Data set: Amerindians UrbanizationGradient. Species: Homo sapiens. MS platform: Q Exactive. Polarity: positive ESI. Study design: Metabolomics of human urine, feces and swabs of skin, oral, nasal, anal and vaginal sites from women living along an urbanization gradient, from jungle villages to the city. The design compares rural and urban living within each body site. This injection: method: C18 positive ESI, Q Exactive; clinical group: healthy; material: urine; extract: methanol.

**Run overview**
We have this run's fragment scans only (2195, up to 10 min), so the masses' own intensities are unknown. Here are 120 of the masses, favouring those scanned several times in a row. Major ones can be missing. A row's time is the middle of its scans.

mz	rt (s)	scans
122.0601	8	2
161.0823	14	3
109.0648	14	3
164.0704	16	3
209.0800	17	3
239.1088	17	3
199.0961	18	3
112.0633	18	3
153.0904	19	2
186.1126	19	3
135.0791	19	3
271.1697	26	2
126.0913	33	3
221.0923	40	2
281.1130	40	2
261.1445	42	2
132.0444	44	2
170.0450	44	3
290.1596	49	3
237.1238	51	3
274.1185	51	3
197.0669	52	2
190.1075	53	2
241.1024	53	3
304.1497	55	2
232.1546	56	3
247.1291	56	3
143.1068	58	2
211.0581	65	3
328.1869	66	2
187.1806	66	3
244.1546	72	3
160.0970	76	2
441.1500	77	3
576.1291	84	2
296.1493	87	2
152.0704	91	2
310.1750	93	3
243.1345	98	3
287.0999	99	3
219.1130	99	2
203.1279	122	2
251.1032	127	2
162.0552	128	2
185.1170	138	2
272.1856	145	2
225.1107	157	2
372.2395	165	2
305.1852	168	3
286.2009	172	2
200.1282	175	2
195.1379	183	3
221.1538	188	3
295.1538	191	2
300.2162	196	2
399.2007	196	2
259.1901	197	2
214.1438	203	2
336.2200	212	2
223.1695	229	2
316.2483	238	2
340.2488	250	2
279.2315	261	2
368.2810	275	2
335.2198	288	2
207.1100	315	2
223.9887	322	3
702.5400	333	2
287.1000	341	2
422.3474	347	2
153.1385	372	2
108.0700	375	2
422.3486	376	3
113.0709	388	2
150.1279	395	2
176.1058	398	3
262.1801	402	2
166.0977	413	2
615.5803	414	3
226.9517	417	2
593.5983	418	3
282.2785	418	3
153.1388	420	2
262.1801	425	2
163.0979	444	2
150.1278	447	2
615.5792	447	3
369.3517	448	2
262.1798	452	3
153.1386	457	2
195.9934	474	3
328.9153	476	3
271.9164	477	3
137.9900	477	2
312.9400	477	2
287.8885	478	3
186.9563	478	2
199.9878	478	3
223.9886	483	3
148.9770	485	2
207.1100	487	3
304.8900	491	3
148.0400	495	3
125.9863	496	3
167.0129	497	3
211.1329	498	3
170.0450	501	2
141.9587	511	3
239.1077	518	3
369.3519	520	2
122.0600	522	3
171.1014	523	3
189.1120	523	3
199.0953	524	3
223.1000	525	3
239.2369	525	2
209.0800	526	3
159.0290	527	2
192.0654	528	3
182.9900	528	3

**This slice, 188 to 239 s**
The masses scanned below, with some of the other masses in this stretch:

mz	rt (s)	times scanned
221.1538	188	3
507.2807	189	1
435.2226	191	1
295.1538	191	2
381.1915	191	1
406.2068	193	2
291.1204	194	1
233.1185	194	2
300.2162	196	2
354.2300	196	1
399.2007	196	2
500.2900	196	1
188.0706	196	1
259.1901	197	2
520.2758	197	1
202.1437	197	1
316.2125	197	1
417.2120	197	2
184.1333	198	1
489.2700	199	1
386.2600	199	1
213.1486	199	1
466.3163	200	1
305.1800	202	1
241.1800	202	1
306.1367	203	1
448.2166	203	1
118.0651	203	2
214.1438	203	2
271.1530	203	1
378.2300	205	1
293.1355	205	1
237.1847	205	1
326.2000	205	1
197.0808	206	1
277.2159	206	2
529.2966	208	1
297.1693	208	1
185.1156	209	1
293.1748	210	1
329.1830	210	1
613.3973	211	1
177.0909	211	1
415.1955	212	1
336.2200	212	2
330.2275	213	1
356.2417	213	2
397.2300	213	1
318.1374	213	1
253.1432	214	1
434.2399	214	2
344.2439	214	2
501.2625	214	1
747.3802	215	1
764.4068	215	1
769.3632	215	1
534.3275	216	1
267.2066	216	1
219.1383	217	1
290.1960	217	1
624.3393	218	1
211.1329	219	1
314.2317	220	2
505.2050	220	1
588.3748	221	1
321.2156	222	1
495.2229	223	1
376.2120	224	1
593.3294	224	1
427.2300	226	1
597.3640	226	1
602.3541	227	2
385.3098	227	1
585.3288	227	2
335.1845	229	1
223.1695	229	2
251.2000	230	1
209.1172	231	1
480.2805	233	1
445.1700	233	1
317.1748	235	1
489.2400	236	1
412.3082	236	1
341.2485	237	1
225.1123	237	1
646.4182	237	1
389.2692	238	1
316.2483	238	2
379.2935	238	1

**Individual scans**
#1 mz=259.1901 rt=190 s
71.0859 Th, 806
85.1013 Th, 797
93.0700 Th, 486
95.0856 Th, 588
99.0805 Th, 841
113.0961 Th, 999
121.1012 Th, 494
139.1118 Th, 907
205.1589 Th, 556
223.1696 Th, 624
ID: Tentatively the lipid FA 14:1;O2 (C14H26O4, [M+H]+).
Fragment ions: 71.0859 = C5H11+ | 85.1013 = C6H13+ | 93.0700 = C7H9+ | 95.0856 = C7H11+ | 99.0805 = C6H11O+ | 113.0961 = C7H13O+ | 121.1012 = C9H13+ | 139.1118 = C9H15O+ | 205.1589 = C14H21O+ | 223.1696 = C14H23O2+

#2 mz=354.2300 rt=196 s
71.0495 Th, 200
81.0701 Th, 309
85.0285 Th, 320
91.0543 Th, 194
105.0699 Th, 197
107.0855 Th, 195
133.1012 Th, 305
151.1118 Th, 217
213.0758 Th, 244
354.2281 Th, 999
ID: Ion C19H32NO5+, likely [M+H]+ of C19H31NO5; structure open. Class: Fatty Acyls.
Possible structures for C19H31NO5 [M+H]+ (probability): 13% CCC=CCC1C(=O)CCC1CC(=O)OC(CC(=O)[O-])C[N+](C)(C)C (in silico) | 87% other
Fragment ions: 71.0495 = C4H7O+ | 81.0701 = C6H9+ | 85.0285 = C4H5O2+ | 91.0543 = C7H7+ | 105.0699 = C8H9+ | 107.0855 = C8H11+ | 133.1012 = C10H13+ | 151.1118 = C10H15O+ | 213.0758 = C10H13O5+ | 354.2281 = C19H32NO5+ precursor

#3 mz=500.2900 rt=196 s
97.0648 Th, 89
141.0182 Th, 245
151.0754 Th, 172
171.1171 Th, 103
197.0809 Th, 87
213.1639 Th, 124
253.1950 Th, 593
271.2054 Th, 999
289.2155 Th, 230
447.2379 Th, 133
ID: Small ions: 171.1171 C13H15+. No confident formula. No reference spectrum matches.

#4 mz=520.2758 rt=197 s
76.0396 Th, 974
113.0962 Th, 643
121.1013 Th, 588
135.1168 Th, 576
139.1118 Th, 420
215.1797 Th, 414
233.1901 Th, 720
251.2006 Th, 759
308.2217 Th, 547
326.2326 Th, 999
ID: Formula candidates: C24H42NO11+ 0.85; C25H46NO6S2+ 0.08. Under C24H42NO11+: assigned ions: 326.2326 C18H32NO4+, 308.2217 C18H30NO3+, 251.2006 C16H27O2+, 233.1901 C16H25O+, 215.1797 C16H23+, 139.1118 C9H15O+, 135.1168 C10H15+, 121.1013 C9H13+, 113.0962 C7H13O+. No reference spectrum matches.

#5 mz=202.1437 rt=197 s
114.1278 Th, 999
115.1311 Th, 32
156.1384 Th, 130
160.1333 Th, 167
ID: [M+H]+ of C10H19NO3, probably N-Acetylaminooctanoic acid, CCCCCCC(NC(C)=O)C(=O)O. Class: Carboxylic acids and derivatives.
Possible structures for C10H19NO3 [M+H]+ (probability): 73% N-Acetylaminooctanoic acid, CCCCCCC(NC(C)=O)C(=O)O | 27% other
Fragment ions: 114.1278 = C7H16N+ | 156.1384 = C9H18NO+ | 160.1333 = C8H18NO2+

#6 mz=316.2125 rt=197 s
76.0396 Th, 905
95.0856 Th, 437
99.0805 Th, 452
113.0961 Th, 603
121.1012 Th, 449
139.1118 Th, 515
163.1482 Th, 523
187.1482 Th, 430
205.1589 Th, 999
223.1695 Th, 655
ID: Tentatively the lipid FA 14:1;O2 amide of glycine (C16H29NO5, [M+H]+).
Fragment ions: 76.0396 = C2H6NO2+ | 95.0856 = C7H11+ | 99.0805 = C6H11O+ | 113.0961 = C7H13O+ | 121.1012 = C9H13+ | 139.1118 = C9H15O+ | 163.1482 = C12H19+ | 187.1482 = C14H19+ | 205.1589 = C14H21O+ | 223.1695 = C14H23O2+

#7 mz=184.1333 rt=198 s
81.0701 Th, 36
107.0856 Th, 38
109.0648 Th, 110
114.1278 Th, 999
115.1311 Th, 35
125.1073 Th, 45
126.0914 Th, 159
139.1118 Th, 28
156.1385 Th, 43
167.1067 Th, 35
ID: Ion formula C10H18NO2+; adduct and structure open.
Possible structures for C10H19NO3 [M+H-H2O]+ (probability): 29% N-Acetylaminooctanoic acid, CCCCCCC(NC(C)=O)C(=O)O | 71% other
Fragment ions: 109.0648 = C7H9O+ | 114.1278 = C7H16N+ | 126.0914 = C7H12NO+ | 156.1385 = C9H18NO+

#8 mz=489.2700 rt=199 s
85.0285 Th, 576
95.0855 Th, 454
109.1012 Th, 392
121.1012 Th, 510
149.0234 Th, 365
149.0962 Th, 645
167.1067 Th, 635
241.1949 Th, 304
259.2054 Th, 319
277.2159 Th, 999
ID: Ion C24H41O10+, likely [M+H]+ of C24H40O10; structure open. Class: Fatty Acyls.
Fragment ions: 85.0285 = C4H5O2+ | 95.0855 = C7H11+ | 109.1012 = C8H13+ | 121.1012 = C9H13+ | 149.0234 = C8H5O3+ | 149.0962 = C10H13O+ | 167.1067 = C10H15O2+ | 241.1949 = C18H25+ | 259.2054 = C18H27O+ | 277.2159 = C18H29O2+

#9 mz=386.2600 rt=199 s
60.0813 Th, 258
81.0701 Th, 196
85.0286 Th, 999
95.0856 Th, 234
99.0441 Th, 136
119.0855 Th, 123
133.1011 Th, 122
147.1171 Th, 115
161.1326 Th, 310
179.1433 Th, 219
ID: Small ions: 161.1326 C12H17+, 147.1171 C11H15+, 133.1011 C10H13+, 119.0855 C9H11+, 95.0856 C7H11+, 85.0286 C4H5O2+, 81.0701 C6H9+, 60.0813 C3H10N+. No confident formula. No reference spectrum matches.

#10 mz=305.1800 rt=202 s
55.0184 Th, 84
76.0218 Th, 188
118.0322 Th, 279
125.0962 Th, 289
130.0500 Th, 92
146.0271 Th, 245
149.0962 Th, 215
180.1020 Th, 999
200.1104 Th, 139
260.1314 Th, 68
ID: Small ions: 55.0184 C3H3O+. No confident formula. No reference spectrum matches.

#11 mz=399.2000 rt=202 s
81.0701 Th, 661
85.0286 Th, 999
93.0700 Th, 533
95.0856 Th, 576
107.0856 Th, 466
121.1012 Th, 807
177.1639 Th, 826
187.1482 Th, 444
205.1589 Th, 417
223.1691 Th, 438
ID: Ion formula probably C20H31O8+. This scan alone may not settle the call.
Fragment ions: 81.0701 = C6H9+ | 85.0286 = C4H5O2+ | 93.0700 = C7H9+ | 95.0856 = C7H11+ | 107.0856 = C8H11+ | 121.1012 = C9H13+ | 177.1639 = C13H21+ | 187.1482 = C14H19+ | 205.1589 = C14H21O+ | 223.1691 = C14H23O2+

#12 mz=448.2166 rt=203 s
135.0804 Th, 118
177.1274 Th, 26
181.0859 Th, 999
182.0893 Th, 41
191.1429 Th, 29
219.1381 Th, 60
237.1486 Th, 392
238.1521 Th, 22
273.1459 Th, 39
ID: Ion formula probably C20H34NO10+.
Fragment ions: 135.0804 = C9H11O+ | 181.0859 = C10H13O3+ | 219.1381 = C14H19O2+ | 237.1486 = C14H21O3+

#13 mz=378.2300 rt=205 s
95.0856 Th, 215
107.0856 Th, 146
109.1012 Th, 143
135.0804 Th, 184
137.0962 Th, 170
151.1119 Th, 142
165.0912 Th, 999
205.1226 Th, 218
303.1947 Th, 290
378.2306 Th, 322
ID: Ion C21H32NO5+, likely [M+H]+ of C21H31NO5; structure open. Class: Carboxylic acids and derivatives.
Possible structures for C21H31NO5 [M+H]+ (probability): 13% Cc1c(C)c2c(c(C)c1O)CCC(C)(CCCC(C)C(=O)NCC(=O)O)O2 (in silico) | 87% other
Fragment ions: 95.0856 = C7H11+ | 107.0856 = C8H11+ | 109.1012 = C8H13+ | 135.0804 = C9H11O+ | 137.0962 = C9H13O+ | 151.1119 = C10H15O+ | 165.0912 = C10H13O2+ | 205.1226 = C13H17O2+ | 303.1947 = C19H27O3+ | 378.2306 = C21H32NO5+ precursor

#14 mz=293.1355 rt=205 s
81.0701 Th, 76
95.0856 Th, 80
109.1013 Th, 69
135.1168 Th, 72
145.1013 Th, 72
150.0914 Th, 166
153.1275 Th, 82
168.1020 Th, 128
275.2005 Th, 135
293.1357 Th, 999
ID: Ion formula probably C14H22NaO5+. This scan alone may not settle the call.
Fragment ions: 81.0701 = C6H9+ | 95.0856 = C7H11+ | 109.1013 = C8H13+ | 135.1168 = C10H15+ | 145.1013 = C11H13+ | 153.1275 = C10H17O+ | 293.1357 = C14H22NaO5+ precursor

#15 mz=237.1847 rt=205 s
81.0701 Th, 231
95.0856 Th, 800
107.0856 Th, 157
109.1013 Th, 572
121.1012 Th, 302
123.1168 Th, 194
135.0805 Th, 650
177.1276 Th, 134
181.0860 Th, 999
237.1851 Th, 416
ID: Ion C15H25O2+, likely [M+H]+ of C15H24O2; structure open.
Possible structures for C15H24O2 [M+H]+ (probability): 8% farnesoic acid, CC(C)=CCCC(C)=CCCC(C)=CC(=O)O | 5% Sanghuanglin, C=C1CCCC(C)(C)C1CCC(C)=CC(=O)O | 87% other
Fragment ions: 81.0701 = C6H9+ | 95.0856 = C7H11+ | 107.0856 = C8H11+ | 109.1013 = C8H13+ | 121.1012 = C9H13+ | 123.1168 = C9H15+ | 135.0805 = C9H11O+ | 177.1276 = C12H17O+ | 237.1851 = C15H25O2+ precursor

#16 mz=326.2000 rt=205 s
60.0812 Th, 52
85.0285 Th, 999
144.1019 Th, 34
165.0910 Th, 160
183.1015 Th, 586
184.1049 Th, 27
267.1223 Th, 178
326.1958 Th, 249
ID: Small ions: 85.0285 C4H5O2+, 60.0812 C3H10N+. Formula candidates: C14H32NO5S+ 0.08. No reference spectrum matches.

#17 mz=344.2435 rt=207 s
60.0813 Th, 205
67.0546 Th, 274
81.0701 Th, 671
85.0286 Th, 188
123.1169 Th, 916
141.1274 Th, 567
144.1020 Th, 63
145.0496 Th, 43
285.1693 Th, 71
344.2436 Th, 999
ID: Ion C18H34NO5+, likely [M+H]+ of C18H33NO5; structure open.
Fragment ions: 60.0813 = C3H10N+ | 67.0546 = C5H7+ | 81.0701 = C6H9+ | 85.0286 = C4H5O2+ | 123.1169 = C9H15+ | 141.1274 = C9H17O+ | 144.1020 = C7H14NO2+ | 145.0496 = C6H9O4+ | 285.1693 = C15H25O5+ | 344.2436 = C18H34NO5+ precursor

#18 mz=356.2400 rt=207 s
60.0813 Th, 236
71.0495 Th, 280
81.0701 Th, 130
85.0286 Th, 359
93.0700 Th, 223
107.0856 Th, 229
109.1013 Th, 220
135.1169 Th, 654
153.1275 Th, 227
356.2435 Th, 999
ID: Ion formula probably C19H34NO5+.
Fragment ions: 60.0813 = C3H10N+ | 71.0495 = C4H7O+ | 81.0701 = C6H9+ | 85.0286 = C4H5O2+ | 93.0700 = C7H9+ | 107.0856 = C8H11+ | 109.1013 = C8H13+ | 135.1169 = C10H15+ | 153.1275 = C10H17O+ | 356.2435 = C19H34NO5+ precursor

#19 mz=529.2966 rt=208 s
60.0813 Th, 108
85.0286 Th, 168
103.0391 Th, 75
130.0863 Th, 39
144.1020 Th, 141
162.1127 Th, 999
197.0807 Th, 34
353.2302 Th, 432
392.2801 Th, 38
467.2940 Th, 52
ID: Small ions: 103.0391 C4H7O3+, 85.0286 C4H5O2+, 60.0813 C3H10N+. No confident formula. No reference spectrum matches.

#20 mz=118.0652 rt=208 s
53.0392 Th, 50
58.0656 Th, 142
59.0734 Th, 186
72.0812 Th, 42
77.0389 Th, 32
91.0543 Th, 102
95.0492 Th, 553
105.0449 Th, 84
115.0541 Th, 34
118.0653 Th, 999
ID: Ion formula C8H8N+; adduct and structure open.

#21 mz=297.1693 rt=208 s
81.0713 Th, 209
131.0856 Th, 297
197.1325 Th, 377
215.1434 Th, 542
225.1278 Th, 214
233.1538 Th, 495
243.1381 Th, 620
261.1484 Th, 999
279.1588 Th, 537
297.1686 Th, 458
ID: Ion formula C16H25O5+; adduct and structure open.
Fragment ions: 131.0856 = C10H11+ | 197.1325 = C15H17+ | 215.1434 = C15H19O+ | 225.1278 = C16H17O+ | 233.1538 = C15H21O2+ | 243.1381 = C16H19O2+ | 261.1484 = C16H21O3+ | 279.1588 = C16H23O4+ | 297.1686 = C16H25O5+ precursor

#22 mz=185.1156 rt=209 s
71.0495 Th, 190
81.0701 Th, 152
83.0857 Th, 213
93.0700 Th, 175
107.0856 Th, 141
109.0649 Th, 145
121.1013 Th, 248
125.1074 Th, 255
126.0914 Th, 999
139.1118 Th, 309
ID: Small ions: 125.1074 C7H13N2+, 121.1013 C9H13+, 107.0856 C8H11+, 93.0700 C7H9+, 83.0857 C6H11+, 81.0701 C6H9+. No confident formula. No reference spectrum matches.

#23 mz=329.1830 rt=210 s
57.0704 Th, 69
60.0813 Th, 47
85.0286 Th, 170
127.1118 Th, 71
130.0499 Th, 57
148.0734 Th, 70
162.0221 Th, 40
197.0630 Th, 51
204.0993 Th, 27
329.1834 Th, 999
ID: Small ions: 130.0499 C5H8NO3+, 85.0286 C4H5O2+, 60.0813 C3H10N+, 57.0704 C4H9+. No confident formula. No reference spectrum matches.

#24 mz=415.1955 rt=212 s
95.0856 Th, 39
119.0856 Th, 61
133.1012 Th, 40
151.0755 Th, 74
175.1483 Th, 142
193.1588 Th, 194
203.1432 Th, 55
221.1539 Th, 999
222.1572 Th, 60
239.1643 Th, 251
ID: Ion C20H31O9+, likely [M+H]+ of C20H30O9; structure open.
Fragment ions: 119.0856 = C9H11+ | 151.0755 = C9H11O2+ | 175.1483 = C13H19+ | 193.1588 = C13H21O+ | 203.1432 = C14H19O+ | 221.1539 = C14H21O2+ | 239.1643 = C14H23O3+

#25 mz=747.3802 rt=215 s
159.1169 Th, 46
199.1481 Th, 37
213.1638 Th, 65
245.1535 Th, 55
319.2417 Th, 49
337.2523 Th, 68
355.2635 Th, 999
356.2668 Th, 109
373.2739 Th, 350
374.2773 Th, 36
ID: Ion formula C36H59O16+; adduct and structure open. Class: Steroids and steroid derivatives.
Fragment ions: 159.1169 = C12H15+ | 213.1638 = C16H21+ | 245.1535 = C16H21O2+ | 319.2417 = C24H31+ | 337.2523 = C24H33O+ | 355.2635 = C24H35O2+ | 373.2739 = C24H37O3+

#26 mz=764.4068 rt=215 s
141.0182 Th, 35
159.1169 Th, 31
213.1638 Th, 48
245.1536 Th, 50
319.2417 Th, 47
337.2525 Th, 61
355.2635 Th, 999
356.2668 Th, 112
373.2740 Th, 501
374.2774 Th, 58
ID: Ion C36H62NO16+, likely [M+NH4]+ of C36H58O16; structure open. Class: Steroids and steroid derivatives.
Possible structures for C36H58O16 [M+NH4]+ (probability): 6% CC(CCC(=O)O)C1CCC2C3C(O)CC4CC(OC5OC(C(=O)O)C(O)C(OC6OC(CO)C(O)C(O)C6O)C5O)CCC4(C)C3CC(O)C12C (in silico) | 5% CC(CCC(=O)O)C1CCC2C3C(O)CC4CC(OC5OC(C(=O)O)C(OC6OC(CO)C(O)C(O)C6O)C(O)C5O)CCC4(C)C3CC(O)C12C (in silico) | 89% other
Fragment ions: 213.1638 = C16H21+ | 245.1536 = C16H21O2+ | 319.2417 = C24H31+ | 337.2525 = C24H33O+ | 355.2635 = C24H35O2+ | 373.2740 = C24H37O3+

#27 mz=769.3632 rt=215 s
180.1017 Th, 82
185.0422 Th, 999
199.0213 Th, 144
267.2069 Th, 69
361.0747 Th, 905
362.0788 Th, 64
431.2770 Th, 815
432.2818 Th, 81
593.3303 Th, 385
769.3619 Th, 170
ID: Elutes with scan 26, and the two masses fit one molecule, C36H58O16, as [M+NH4]+ there and [M+Na]+ here. So this ion is probably C36H58NaO16+.
Fragment ions: 185.0422 = C6H10NaO5+ | 199.0213 = C6H8NaO6+ | 361.0747 = C12H18NaO11+ | 431.2770 = C24H40NaO5+ | 593.3303 = C30H50NaO10+ | 769.3619 = C36H58NaO16+ precursor

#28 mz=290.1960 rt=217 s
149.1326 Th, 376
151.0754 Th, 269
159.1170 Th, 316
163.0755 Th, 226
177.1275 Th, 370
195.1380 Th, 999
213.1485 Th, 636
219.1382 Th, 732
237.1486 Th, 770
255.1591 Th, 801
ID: Ion formula C14H28NO5+; adduct and structure open.
Fragment ions: 149.1326 = C11H17+ | 151.0754 = C9H11O2+ | 159.1170 = C12H15+ | 177.1275 = C12H17O+ | 195.1380 = C12H19O2+ | 213.1485 = C12H21O3+ | 219.1382 = C14H19O2+ | 237.1486 = C14H21O3+ | 255.1591 = C14H23O4+

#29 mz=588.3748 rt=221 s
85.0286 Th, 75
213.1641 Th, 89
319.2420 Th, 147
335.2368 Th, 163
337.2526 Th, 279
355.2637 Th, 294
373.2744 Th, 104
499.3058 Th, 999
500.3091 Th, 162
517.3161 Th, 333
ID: [M+NH4]+ of C30H50O10; best candidate, uncertain: CC(CCC(=O)OCC(=O)C(O)C(O)C(O)CO)C1CCC2C3C(O)CC4CC(O)CCC4(C)C3CC(O)C12C. Class: Steroids and steroid derivatives.
Possible structures for C30H50O10 [M+NH4]+ (probability): 53% CC(CCC(=O)OCC(=O)C(O)C(O)C(O)CO)C1CCC2C3C(O)CC4CC(O)CCC4(C)C3CC(O)C12C | 4% beta-galactosyl-cholate, CC(CCC(=O)OC1OC(CO)C(O)C(O)C1O)C1CCC2C3C(O)CC4CC(O)CCC4(C)C3CC(O)C12C | 43% other
Fragment ions: 85.0286 = C4H5O2+ | 213.1641 = C16H21+ | 319.2420 = C24H31+ | 499.3058 = C30H43O6+ | 517.3161 = C30H45O7+

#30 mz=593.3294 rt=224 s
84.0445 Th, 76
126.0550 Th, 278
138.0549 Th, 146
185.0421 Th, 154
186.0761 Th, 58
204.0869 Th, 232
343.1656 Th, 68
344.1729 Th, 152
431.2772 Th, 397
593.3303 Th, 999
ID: Comes out with scan 29, and together they fit one molecule, C30H50O10, as [M+NH4]+ there and [M+Na]+ here. That would make the ion C30H50NaO10+.

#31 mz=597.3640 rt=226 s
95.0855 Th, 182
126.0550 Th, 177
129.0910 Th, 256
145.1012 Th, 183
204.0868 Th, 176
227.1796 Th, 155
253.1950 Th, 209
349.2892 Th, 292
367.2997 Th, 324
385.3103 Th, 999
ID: Ion formula C32H53O10+; adduct and structure open. Class: Steroids and steroid derivatives.
Fragment ions: 95.0855 = C7H11+ | 129.0910 = C7H13O2+ | 145.1012 = C11H13+ | 227.1796 = C17H23+ | 253.1950 = C19H25+ | 367.2997 = C26H39O+ | 385.3103 = C26H41O2+

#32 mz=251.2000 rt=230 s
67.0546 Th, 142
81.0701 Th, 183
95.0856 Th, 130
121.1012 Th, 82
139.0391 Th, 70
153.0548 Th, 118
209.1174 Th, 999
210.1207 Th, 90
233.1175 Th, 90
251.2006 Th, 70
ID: Ion formula C16H27O2+; adduct and structure open. Much of the strong signal is not assigned to this ion.

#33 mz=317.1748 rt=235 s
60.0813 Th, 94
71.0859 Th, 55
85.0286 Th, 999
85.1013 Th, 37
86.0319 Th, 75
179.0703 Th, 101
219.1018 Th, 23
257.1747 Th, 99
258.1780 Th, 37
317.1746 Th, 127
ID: Ion formula probably C19H25O4+.
Fragment ions: 71.0859 = C5H11+ | 85.0286 = C4H5O2+ | 179.0703 = C10H11O3+ | 317.1746 = C19H25O4+ precursor

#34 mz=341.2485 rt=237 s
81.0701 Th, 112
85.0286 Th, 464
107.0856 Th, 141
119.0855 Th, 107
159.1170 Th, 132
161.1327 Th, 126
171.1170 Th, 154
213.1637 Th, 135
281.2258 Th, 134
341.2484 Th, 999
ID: Ion formula probably C23H33O2+.
Fragment ions: 81.0701 = C6H9+ | 85.0286 = C4H5O2+ | 107.0856 = C8H11+ | 119.0855 = C9H11+ | 159.1170 = C12H15+ | 161.1327 = C12H17+ | 171.1170 = C13H15+ | 213.1637 = C16H21+ | 281.2258 = C21H29+ | 341.2484 = C23H33O2+ precursor

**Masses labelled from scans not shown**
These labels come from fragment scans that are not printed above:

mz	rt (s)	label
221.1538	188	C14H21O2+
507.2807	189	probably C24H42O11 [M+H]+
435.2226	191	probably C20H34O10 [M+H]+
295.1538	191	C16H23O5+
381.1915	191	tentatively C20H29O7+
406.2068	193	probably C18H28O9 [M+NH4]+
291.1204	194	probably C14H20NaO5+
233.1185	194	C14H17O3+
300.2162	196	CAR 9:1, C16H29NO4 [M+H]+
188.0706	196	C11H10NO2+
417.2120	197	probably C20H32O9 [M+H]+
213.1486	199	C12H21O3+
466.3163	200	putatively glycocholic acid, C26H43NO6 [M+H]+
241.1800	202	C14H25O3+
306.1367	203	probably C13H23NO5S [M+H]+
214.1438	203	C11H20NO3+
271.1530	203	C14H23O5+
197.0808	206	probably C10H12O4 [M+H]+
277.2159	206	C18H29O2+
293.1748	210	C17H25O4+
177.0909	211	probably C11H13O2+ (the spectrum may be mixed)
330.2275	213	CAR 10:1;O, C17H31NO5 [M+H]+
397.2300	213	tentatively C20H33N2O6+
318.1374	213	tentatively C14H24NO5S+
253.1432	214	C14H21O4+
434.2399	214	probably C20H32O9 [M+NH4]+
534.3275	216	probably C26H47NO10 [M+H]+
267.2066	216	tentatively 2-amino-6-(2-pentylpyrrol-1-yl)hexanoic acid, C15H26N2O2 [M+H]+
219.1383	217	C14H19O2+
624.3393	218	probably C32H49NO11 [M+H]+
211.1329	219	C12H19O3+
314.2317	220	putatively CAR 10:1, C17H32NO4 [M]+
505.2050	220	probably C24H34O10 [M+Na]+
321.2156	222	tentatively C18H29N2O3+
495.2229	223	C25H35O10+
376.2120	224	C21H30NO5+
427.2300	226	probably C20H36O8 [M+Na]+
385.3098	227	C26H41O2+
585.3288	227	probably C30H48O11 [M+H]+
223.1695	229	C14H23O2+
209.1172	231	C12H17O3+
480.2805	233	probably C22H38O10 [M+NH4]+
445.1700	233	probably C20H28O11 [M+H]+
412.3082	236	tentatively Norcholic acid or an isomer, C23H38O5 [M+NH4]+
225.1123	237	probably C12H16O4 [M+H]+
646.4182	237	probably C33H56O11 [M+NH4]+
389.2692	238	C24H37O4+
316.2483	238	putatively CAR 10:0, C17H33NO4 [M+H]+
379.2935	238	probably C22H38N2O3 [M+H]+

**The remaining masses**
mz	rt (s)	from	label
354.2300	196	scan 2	probably C19H31NO5 [M+H]+
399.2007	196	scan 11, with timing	probably [M+H-H2O]+ of the molecule that gives 417.2120 (C20H32O9)
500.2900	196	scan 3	unknown
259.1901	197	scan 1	tentatively FA 14:1;O2, C14H26O4 [M+H]+
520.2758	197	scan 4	unknown
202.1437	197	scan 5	likely N-Acetylaminooctanoic acid, C10H19NO3 [M+H]+
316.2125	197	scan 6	tentatively FA 14:1;O2 amide of glycine, C16H29NO5 [M+H]+
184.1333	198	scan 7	C10H18NO2+
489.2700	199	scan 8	probably C24H40O10 [M+H]+
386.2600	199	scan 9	unknown
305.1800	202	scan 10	unknown
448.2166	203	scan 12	tentatively C20H34NO10+
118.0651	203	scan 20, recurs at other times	probably C8H8N+ (perhaps background, or a peak's tail)
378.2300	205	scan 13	probably C21H31NO5 [M+H]+
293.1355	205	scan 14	tentatively C14H22NaO5+
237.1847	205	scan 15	probably C15H24O2 [M+H]+
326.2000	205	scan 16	unknown
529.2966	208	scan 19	unknown
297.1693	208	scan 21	C16H25O5+
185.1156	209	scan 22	unknown
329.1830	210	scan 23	unknown
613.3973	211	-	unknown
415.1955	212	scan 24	probably C20H30O9 [M+H]+
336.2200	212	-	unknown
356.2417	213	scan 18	tentatively C19H34NO5+
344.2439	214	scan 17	probably C18H33NO5 [M+H]+
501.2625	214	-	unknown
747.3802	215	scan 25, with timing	probably [M+H]+ of the molecule that gives 764.4068 (C36H58O16)
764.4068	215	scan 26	probably C36H58O16 [M+NH4]+
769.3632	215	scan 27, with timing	probably [M+Na]+ of the molecule that gives 764.4068 (C36H58O16)
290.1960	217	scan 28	C14H28NO5+
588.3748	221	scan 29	tentatively CC(CCC(=O)OCC(=O)C(O)C(O)C(O)CO)C1CCC2C3C(O)CC4CC(O)CCC4(C)C3CC(O)C12C, C30H50O10 [M+NH4]+
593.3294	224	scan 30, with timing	probably [M+Na]+ of the molecule that gives 588.3748 (C30H50O10)
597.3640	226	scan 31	C32H53O10+
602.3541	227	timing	probably [M+NH4]+ of the molecule that gives 585.3288 (C30H48O11)
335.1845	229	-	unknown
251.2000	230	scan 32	probably C16H27O2+ (the spectrum may be mixed)
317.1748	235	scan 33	tentatively C19H25O4+
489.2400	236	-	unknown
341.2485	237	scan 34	tentatively C23H33O2+

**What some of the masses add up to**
- At 197 s, 2 masses probably come from one molecule, C20H32O9: 417.2120 [M+H]+ and 399.2007 [M+H-H2O]+.
- At 215 s, 3 masses probably come from one molecule, C36H58O16: 764.4068 [M+NH4]+, 747.3802 [M+H]+ and 769.3632 [M+Na]+.
- At 221 s, 2 masses probably come from one molecule, tentatively CC(CCC(=O)OCC(=O)C(O)C(O)C(O)CO)C1CCC2C3C(O)CC4CC(O)CCC4(C)C3CC(O)C12C (C30H50O10): 588.3748 [M+NH4]+ and 593.3294 [M+Na]+.
- At 227 s, 2 masses probably come from one molecule, C30H48O11: 585.3288 [M+H]+ and 602.3541 [M+NH4]+.